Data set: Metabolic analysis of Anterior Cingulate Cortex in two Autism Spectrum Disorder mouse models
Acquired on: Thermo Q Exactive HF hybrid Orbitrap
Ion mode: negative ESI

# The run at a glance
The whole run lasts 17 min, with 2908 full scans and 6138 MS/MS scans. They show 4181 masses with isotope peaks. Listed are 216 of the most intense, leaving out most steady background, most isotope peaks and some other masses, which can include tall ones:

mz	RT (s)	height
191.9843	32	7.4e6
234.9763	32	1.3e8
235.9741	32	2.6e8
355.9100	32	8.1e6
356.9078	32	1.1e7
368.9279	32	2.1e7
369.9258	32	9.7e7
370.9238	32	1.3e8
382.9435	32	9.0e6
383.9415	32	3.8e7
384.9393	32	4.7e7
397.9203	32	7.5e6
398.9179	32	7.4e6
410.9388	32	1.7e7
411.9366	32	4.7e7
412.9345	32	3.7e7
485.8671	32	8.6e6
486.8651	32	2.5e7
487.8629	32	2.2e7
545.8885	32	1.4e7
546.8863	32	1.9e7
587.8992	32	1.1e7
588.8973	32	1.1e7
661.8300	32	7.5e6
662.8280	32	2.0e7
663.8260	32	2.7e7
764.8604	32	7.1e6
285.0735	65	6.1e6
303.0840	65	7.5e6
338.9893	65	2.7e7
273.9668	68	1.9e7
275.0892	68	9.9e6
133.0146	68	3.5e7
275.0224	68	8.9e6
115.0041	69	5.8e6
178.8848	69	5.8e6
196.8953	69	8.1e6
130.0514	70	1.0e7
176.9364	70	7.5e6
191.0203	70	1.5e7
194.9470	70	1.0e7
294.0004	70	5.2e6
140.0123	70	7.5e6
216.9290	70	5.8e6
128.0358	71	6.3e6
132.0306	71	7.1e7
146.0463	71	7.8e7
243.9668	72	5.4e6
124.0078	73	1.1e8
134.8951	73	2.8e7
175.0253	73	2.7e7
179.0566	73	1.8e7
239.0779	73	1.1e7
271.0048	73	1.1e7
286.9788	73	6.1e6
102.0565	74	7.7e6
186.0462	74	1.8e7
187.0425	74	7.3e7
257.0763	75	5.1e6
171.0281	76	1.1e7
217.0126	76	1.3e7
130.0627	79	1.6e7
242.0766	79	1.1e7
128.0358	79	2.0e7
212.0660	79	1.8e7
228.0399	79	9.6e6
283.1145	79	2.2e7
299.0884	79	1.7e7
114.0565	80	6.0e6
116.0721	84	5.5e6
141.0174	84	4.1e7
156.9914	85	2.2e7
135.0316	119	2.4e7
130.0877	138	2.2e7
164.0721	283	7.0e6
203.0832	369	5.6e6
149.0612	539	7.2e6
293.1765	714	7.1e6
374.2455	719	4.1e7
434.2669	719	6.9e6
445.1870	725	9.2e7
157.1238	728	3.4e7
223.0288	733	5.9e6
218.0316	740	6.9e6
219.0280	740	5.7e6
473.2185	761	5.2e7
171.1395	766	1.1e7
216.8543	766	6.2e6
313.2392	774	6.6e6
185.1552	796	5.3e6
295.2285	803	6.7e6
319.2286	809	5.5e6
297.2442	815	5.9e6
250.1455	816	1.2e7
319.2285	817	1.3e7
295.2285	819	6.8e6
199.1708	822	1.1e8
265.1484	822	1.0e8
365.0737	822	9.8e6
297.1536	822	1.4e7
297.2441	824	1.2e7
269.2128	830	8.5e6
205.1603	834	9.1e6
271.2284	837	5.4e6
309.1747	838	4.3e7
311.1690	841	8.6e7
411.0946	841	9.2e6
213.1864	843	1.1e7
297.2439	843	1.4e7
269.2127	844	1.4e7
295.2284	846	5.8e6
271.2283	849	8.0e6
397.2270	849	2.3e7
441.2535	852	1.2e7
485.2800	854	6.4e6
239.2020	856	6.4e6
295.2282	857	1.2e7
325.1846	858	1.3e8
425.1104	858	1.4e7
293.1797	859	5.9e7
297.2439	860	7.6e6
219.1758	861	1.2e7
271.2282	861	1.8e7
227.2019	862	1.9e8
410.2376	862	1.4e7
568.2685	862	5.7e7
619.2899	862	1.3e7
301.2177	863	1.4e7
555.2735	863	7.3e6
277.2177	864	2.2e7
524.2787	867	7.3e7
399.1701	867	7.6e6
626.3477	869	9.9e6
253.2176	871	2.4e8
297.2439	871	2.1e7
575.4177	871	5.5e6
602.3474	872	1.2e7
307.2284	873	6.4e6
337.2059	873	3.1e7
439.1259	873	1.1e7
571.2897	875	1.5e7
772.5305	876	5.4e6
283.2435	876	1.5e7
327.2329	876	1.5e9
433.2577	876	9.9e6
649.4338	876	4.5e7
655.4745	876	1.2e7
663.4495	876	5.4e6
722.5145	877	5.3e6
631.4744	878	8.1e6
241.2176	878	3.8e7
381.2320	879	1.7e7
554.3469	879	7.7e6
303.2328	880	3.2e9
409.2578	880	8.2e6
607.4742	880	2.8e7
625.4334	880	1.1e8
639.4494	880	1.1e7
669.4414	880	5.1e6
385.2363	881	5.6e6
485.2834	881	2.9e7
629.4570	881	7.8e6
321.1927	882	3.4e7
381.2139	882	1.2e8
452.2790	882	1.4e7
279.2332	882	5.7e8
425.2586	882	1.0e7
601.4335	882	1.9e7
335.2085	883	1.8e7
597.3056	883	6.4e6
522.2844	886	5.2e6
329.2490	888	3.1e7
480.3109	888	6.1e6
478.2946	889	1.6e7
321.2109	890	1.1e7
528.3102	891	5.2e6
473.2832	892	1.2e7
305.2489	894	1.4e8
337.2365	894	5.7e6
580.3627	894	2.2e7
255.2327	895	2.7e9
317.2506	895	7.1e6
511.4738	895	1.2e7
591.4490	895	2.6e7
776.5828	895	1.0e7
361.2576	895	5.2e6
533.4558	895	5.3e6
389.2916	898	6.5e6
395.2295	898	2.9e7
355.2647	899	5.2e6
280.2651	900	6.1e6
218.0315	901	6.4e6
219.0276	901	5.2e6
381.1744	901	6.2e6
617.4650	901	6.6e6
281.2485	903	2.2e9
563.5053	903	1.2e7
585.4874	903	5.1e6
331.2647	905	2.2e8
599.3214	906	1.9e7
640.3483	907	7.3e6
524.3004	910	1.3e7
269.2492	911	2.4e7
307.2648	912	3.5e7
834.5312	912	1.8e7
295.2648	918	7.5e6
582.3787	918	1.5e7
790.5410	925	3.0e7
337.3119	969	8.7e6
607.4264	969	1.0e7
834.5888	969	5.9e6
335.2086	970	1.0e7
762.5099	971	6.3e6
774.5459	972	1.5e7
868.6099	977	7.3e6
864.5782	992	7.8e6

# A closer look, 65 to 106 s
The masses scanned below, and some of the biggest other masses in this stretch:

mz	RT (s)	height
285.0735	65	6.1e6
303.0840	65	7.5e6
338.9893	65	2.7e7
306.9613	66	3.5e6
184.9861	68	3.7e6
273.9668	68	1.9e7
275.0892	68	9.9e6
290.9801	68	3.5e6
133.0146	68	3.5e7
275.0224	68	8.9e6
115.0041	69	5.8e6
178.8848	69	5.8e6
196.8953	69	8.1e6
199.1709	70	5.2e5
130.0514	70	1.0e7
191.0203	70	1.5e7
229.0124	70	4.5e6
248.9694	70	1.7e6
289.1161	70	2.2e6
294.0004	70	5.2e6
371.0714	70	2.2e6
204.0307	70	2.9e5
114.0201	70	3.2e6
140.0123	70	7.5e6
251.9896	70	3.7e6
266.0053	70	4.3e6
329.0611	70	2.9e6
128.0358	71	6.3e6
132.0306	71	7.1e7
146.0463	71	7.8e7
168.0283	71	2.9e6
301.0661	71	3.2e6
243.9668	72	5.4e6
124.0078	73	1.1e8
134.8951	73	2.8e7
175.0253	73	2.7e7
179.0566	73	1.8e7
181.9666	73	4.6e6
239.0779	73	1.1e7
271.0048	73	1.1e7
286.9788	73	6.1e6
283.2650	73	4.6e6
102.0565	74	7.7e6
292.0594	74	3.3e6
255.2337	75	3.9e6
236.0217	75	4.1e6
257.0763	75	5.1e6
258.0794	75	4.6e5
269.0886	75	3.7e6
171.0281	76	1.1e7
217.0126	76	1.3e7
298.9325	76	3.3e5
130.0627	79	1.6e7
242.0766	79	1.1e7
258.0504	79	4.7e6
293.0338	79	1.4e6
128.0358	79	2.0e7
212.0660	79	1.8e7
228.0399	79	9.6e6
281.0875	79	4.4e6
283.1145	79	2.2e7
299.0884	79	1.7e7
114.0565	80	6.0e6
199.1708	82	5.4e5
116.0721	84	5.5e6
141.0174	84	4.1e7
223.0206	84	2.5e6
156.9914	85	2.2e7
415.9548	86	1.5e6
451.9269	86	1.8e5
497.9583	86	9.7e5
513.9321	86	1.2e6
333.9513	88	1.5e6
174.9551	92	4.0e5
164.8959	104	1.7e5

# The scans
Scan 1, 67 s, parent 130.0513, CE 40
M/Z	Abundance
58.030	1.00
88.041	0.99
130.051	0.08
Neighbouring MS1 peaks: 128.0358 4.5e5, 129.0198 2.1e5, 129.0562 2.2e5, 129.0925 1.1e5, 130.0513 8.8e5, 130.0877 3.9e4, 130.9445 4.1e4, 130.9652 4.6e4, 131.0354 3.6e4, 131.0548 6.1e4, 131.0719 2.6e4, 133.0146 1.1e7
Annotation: Likely N-Acetyl-beta-alanine, CC(=O)NCCC(=O)O (C5H9NO3, [M-H]-). Confidence 0.79. Likely class: Carboxylic acids and derivatives.
Peak formulas, by exact mass:
  130.051 = C5H8NO3- (precursor)
  88.041 = C3H6NO2-
  58.030 = C2H4NO-
Ranked candidates for C5H9NO3 [M-H]-:
  N-Acetyl-beta-alanine, CC(=O)NCCC(=O)O: 0.79
  something else: 0.21

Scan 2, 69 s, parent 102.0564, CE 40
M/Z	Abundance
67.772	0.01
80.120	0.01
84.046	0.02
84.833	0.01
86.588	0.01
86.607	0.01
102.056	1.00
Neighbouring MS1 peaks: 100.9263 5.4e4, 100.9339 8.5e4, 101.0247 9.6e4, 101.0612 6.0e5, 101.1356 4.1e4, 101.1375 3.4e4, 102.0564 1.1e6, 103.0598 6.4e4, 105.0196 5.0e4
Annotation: The ion is C4H8NO2-. Possibly formed in the source.

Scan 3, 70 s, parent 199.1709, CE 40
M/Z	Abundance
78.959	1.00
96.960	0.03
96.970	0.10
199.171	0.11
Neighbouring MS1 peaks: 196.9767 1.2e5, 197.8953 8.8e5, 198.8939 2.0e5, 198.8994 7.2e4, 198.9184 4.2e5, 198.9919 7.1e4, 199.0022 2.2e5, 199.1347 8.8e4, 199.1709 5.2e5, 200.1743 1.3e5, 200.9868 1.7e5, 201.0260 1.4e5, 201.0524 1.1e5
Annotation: The ion is C12H23O2-. Much of the strong signal is not assigned to this ion. The spectrum may be mixed.

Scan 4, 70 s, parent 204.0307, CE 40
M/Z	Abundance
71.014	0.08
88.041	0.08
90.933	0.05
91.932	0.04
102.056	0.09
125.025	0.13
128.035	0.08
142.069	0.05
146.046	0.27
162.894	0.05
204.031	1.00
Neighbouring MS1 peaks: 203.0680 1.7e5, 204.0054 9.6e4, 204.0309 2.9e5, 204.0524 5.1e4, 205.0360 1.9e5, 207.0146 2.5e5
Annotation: Reads as inorganic or metal-containing ion. This scan alone may not settle the call. Confidence 0.78.

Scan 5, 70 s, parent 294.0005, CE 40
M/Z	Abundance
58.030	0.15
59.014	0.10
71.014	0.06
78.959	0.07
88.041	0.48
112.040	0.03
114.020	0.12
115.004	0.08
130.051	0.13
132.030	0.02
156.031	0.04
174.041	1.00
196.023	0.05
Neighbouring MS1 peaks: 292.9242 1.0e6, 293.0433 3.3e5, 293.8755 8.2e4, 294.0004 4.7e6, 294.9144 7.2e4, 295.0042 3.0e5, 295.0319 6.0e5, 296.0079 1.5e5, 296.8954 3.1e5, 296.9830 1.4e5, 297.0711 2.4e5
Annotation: No confident match or formula.

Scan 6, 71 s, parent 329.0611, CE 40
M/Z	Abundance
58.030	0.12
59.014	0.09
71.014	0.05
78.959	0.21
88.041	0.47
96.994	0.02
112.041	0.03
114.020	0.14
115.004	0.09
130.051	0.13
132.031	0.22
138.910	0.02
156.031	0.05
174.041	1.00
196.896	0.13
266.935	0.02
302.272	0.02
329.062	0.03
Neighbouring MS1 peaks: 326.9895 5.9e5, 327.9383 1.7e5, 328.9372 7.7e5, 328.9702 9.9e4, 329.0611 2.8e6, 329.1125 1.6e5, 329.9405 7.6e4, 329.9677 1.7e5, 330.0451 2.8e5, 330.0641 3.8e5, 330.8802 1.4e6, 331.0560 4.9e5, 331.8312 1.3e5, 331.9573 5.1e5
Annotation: No annotation.

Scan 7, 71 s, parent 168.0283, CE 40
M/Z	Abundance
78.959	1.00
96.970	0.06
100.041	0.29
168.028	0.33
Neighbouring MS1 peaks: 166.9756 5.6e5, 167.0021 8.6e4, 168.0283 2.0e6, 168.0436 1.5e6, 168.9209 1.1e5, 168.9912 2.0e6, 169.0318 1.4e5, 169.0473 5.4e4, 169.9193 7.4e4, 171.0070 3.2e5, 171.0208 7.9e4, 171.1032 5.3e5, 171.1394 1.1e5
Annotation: The ion is C5H7NNaO4-. Another ion of the same compound would help confirm this. Much of the strong signal is not assigned to this ion.

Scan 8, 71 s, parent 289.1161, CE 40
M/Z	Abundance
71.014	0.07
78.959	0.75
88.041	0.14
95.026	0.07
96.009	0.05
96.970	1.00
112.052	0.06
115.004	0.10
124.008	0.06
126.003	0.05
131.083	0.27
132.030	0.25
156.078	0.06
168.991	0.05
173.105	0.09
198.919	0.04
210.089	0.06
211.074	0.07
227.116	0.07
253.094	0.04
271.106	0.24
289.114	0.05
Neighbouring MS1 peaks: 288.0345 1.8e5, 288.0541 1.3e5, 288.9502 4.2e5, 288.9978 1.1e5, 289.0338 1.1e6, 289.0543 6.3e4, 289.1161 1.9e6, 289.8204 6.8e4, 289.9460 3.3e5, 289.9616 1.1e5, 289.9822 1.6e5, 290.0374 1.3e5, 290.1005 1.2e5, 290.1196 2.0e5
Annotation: Likely Argininosuccinic acid, N=C(NCCCC(N)C(=O)O)NC(CC(=O)O)C(=O)O (C10H18N4O6, [M-H]-). Much of the strong signal is not assigned to this ion.

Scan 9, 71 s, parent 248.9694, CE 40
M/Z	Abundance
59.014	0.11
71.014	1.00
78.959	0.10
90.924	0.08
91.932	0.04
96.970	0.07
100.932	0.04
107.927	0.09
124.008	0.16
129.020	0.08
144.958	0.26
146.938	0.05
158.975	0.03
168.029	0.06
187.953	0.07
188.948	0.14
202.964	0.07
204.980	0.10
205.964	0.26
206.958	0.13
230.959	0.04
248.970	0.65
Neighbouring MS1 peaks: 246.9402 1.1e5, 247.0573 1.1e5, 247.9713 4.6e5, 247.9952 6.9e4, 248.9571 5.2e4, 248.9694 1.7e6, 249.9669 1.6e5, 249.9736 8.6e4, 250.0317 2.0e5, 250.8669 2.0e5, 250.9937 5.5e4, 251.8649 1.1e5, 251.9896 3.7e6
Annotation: Reads as inorganic or metal-containing ion. Confidence 0.80.

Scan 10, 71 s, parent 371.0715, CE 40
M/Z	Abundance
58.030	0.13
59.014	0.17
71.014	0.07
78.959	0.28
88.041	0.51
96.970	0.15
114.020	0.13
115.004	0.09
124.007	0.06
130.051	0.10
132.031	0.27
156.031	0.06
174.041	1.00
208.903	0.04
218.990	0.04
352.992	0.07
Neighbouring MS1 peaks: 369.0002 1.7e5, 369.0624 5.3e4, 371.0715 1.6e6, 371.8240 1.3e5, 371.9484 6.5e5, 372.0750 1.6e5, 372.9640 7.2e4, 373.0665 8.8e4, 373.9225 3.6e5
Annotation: [M-H+HCOONa]- of C11H16N2O8; probably spaglumic acid, CC(=O)NC(CC(=O)O)C(=O)NC(CCC(=O)O)C(=O)O or a near isomer. Confidence 0.82. Likely class: Carboxylic acids and derivatives. Another ion of the same compound would help confirm this.
Peak formulas, by exact mass:
  218.990 = C5H3N2O8-
  174.041 = C6H8NO5-
  156.031 = C6H6NO4-
  132.031 = C4H6NO4-
  130.051 = C5H8NO3-
  115.004 = C4H3O4-
  114.020 = C4H4NO3-
  88.041 = C3H6NO2-
  71.014 = C3H3O2-
  59.014 = C2H3O2-
  58.030 = C2H4NO-

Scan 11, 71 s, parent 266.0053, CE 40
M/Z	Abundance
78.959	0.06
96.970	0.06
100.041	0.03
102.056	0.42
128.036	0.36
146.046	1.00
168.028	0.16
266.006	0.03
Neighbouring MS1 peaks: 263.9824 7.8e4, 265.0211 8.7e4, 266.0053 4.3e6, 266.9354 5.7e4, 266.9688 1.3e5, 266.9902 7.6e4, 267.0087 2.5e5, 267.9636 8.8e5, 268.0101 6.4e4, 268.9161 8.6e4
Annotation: Tentative composition C5H10NNaO8P-. Another ion of the same compound would help confirm this. Confidence 0.70.
Peak formulas, by exact mass:
  266.006 = C5H10NNaO8P- (precursor)
  168.028 = C5H7NNaO4-
  146.046 = C5H8NO4-
  128.036 = C5H6NO3-
  102.056 = C4H8NO2-
  96.970 = H2O4P-
  78.959 = O3P-

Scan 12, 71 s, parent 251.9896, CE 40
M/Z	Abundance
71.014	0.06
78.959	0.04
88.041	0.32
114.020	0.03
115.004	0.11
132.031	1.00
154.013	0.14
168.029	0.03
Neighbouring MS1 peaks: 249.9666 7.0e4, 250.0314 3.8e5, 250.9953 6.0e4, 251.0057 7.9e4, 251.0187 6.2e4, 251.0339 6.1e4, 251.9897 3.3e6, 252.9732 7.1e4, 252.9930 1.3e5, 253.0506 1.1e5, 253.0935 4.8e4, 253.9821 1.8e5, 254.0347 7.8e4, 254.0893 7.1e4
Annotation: Mass differences fit H3PO4 to 154.013.

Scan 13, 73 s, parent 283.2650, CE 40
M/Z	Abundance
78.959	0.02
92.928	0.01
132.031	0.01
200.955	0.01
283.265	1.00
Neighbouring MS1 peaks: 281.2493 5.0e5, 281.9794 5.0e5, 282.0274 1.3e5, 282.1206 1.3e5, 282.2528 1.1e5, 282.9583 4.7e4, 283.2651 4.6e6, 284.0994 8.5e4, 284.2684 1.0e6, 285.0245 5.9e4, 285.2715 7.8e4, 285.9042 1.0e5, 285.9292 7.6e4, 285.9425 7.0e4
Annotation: Ion C18H35O2-, likely [M-H]- of C18H36O2; structure open.

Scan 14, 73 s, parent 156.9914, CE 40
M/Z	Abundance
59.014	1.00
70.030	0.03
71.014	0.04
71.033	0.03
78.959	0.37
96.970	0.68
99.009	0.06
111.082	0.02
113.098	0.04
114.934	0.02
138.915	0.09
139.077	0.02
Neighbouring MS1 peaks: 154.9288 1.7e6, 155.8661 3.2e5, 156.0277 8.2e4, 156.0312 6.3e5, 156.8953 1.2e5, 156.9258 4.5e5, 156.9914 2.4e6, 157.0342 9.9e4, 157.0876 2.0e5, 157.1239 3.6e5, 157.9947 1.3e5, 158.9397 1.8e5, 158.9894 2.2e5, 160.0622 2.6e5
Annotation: Mass differences fit C2H4O2 to 96.970, H3PO4 to 59.014.

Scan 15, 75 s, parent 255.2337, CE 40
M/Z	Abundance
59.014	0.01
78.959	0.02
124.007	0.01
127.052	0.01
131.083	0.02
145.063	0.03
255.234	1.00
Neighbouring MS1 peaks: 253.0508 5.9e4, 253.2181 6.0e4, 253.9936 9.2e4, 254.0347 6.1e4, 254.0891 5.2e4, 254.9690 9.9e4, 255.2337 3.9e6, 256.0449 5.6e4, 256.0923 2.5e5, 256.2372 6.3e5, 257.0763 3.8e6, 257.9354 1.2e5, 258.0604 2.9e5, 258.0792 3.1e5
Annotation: Ion C16H31O2-, likely [M-H]- of C16H32O2; structure open.

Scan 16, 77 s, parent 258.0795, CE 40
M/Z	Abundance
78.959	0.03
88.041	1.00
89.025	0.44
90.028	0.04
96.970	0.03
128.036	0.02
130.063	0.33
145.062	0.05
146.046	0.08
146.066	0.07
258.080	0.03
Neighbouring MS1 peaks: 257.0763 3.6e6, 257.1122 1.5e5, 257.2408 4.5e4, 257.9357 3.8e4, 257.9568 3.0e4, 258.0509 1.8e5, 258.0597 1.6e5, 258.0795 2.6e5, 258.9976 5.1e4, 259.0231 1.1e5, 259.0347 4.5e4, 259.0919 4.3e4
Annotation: Not annotated. The spectrum may be mixed.

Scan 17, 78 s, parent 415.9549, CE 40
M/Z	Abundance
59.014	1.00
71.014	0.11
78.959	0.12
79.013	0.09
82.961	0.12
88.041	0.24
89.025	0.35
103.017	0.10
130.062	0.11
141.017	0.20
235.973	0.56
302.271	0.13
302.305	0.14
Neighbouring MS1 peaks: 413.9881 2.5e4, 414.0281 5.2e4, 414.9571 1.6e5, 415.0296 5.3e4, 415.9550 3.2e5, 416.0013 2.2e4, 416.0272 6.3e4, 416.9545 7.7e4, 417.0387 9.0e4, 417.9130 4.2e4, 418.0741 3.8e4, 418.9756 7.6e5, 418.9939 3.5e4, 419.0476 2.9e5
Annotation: Reads as salt cluster ion (C8H14NO10PNaK2-). Confidence 0.92.

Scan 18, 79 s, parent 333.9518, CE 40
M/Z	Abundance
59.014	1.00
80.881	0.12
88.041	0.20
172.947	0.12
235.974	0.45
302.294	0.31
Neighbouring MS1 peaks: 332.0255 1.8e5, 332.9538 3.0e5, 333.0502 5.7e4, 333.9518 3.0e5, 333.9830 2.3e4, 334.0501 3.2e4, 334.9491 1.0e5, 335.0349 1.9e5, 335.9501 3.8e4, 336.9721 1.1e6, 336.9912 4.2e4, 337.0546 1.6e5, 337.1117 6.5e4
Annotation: Reads as salt cluster ion (C6H11NO8PK2-). Confidence 0.96.

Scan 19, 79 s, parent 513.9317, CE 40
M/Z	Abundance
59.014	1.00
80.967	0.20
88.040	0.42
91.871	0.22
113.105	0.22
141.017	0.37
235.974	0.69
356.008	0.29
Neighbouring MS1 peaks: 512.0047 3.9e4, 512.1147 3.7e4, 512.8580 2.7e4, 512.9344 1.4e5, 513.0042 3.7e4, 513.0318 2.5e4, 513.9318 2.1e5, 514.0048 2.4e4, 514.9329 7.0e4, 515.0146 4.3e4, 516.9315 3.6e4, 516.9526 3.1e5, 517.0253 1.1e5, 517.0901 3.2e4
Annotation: Unknown.

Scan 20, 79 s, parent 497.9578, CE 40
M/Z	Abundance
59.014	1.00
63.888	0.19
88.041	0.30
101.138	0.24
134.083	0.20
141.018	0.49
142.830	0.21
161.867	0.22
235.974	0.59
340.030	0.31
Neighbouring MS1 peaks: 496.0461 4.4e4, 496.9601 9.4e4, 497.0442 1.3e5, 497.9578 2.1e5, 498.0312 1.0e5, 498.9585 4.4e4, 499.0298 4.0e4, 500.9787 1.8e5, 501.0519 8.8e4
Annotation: No confident match or formula.

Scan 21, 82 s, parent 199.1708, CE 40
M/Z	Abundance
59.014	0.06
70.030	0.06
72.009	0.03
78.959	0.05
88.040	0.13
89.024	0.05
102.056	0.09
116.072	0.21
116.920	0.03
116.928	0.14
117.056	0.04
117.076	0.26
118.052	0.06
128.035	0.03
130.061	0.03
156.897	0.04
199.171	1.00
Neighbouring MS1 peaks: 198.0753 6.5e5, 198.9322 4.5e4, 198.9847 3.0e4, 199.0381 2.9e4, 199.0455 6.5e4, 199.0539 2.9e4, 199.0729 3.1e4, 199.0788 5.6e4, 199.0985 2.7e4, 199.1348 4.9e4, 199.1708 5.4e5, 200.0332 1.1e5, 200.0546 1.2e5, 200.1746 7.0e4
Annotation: Tentative composition C12H23O2-.

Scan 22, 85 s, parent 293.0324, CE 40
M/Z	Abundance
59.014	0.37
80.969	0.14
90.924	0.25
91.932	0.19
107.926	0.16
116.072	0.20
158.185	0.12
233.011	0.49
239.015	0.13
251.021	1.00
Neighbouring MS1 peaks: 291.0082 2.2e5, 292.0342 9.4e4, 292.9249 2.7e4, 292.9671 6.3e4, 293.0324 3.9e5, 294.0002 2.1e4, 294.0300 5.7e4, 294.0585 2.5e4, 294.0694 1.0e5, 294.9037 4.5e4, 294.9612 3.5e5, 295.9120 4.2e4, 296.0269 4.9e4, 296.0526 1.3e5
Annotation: Candidate ion formulas, none certain: C14H13O3S2- 0.08. Mass differences fit C2H2O to 251.021, C2H4O2 to 233.011.

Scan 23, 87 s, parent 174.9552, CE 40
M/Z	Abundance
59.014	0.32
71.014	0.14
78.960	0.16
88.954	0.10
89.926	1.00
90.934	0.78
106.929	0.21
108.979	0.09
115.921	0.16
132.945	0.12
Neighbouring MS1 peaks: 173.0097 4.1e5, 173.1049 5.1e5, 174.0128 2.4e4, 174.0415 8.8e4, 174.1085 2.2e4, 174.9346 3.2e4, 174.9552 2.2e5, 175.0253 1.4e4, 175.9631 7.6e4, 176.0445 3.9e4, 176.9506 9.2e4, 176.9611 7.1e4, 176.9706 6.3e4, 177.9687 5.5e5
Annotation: Reads as inorganic or metal-containing ion. Confidence 0.80.

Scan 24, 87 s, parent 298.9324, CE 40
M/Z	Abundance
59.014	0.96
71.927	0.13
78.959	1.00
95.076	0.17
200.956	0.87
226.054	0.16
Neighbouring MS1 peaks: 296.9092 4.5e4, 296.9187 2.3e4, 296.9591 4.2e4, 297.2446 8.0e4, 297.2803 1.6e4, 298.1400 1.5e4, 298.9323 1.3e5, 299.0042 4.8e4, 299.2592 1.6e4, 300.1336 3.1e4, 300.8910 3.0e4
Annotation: Reads as inorganic or metal-containing ion. Confidence 0.80.

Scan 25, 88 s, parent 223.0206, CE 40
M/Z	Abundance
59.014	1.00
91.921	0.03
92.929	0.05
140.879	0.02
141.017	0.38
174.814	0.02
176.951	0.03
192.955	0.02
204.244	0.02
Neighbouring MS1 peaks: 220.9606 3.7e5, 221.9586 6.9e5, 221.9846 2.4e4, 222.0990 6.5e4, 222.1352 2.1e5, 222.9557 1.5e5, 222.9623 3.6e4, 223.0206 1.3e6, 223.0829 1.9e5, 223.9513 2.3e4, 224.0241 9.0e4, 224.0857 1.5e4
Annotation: Reads as salt cluster ion (C6H9O6Na2-). Confidence 0.96.

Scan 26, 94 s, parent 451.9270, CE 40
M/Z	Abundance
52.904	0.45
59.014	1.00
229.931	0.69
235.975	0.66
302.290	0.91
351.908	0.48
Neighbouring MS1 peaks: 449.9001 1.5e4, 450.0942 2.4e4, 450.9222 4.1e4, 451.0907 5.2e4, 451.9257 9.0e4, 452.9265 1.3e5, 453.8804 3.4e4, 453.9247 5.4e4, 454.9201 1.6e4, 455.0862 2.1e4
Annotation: Reads as inorganic or metal-containing ion. Confidence 0.65.

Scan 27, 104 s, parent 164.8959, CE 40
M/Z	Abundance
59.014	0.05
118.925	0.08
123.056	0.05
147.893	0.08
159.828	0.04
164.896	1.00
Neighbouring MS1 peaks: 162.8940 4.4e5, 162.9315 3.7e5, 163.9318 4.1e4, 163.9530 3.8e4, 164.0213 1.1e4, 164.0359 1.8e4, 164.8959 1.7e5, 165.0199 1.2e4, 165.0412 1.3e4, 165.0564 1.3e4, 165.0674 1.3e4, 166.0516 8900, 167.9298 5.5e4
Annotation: Reads as inorganic or metal-containing ion. Confidence 0.65.

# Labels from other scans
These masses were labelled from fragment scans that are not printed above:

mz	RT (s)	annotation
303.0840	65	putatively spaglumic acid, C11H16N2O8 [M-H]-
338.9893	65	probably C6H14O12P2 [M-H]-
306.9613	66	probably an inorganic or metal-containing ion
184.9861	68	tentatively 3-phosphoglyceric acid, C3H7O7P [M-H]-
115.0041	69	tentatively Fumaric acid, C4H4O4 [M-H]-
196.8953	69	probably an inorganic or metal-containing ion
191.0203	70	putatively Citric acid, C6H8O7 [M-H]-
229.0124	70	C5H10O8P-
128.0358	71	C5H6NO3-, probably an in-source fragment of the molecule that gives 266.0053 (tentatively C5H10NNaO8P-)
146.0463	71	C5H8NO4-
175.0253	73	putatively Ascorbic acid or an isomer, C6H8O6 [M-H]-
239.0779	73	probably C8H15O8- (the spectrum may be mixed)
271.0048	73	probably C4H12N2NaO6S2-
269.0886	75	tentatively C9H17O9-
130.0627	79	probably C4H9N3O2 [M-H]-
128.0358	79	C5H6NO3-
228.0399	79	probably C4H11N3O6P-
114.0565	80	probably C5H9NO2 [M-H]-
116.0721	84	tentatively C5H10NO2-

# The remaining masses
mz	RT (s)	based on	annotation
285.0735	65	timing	probably [M-H-H2O]- of the molecule that gives 303.0840 (putatively spaglumic acid)
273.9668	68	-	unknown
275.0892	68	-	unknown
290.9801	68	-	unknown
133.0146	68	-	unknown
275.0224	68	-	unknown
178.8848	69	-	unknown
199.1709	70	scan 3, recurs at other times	probably C12H23O2- (the spectrum may be mixed) (perhaps background, or a peak's tail)
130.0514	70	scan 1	likely N-Acetyl-beta-alanine, C5H9NO3 [M-H]-
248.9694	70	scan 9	probably an inorganic or metal-containing ion
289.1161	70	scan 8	likely Argininosuccinic acid, C10H18N4O6 [M-H]- (the spectrum may be mixed)
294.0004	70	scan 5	unknown
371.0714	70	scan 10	likely spaglumic acid or an isomer, C11H16N2O8 [M-H+HCOONa]-
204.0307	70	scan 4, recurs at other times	probably an inorganic or metal-containing ion (perhaps background, or a peak's tail)
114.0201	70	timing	probably an in-source fragment of the molecule that gives 371.0714 (likely spaglumic acid or an isomer)
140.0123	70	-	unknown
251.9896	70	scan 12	unknown
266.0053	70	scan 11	tentatively C5H10NNaO8P-
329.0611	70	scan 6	unknown
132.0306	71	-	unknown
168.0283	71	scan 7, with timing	C5H7NNaO4-, probably an in-source fragment of the molecule that gives 266.0053 (tentatively C5H10NNaO8P-)
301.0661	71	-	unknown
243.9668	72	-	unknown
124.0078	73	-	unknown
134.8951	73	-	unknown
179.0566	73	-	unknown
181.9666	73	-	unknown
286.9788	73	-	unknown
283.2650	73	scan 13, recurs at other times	probably C18H36O2 [M-H]- (perhaps background, or a peak's tail)
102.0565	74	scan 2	probably C4H8NO2-
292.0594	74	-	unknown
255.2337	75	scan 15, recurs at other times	probably C16H32O2 [M-H]- (perhaps background, or a peak's tail)
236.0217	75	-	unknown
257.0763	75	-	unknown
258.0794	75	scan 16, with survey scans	probably an isotope peak of 257.0763
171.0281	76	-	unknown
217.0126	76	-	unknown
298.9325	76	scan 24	probably an inorganic or metal-containing ion
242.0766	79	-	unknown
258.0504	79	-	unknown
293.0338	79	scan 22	unknown
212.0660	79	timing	probably [M-H+CH3COONa]- of the molecule that gives 130.0627 (C4H9N3O2)
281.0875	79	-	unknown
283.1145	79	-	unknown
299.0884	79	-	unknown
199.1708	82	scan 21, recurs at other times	tentatively C12H23O2- (perhaps background, or a peak's tail)
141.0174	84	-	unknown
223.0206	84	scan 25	probably a salt cluster ion
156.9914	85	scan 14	unknown
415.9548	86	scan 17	probably a salt cluster ion
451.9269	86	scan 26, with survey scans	probably an isotope peak of 450.9232
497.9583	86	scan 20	unknown
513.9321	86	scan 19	unknown
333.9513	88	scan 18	probably a salt cluster ion
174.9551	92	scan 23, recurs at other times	probably an inorganic or metal-containing ion (perhaps background, or a peak's tail)
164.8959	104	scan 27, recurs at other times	probably an inorganic or metal-containing ion (perhaps background, or a peak's tail)

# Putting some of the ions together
- At 65 s, 2 masses probably come from one molecule, putatively spaglumic acid (C11H16N2O8): 303.0840 [M-H]- and 285.0735 [M-H-H2O]-.
- At 70 s, 2 masses probably come from one molecule, likely spaglumic acid or an isomer (C11H16N2O8): 371.0714 [M-H+HCOONa]- and 114.0201 fragment.
- At 79 s, 2 masses probably come from one molecule, C4H9N3O2: 130.0627 [M-H]- and 212.0660 [M-H+CH3COONa]-.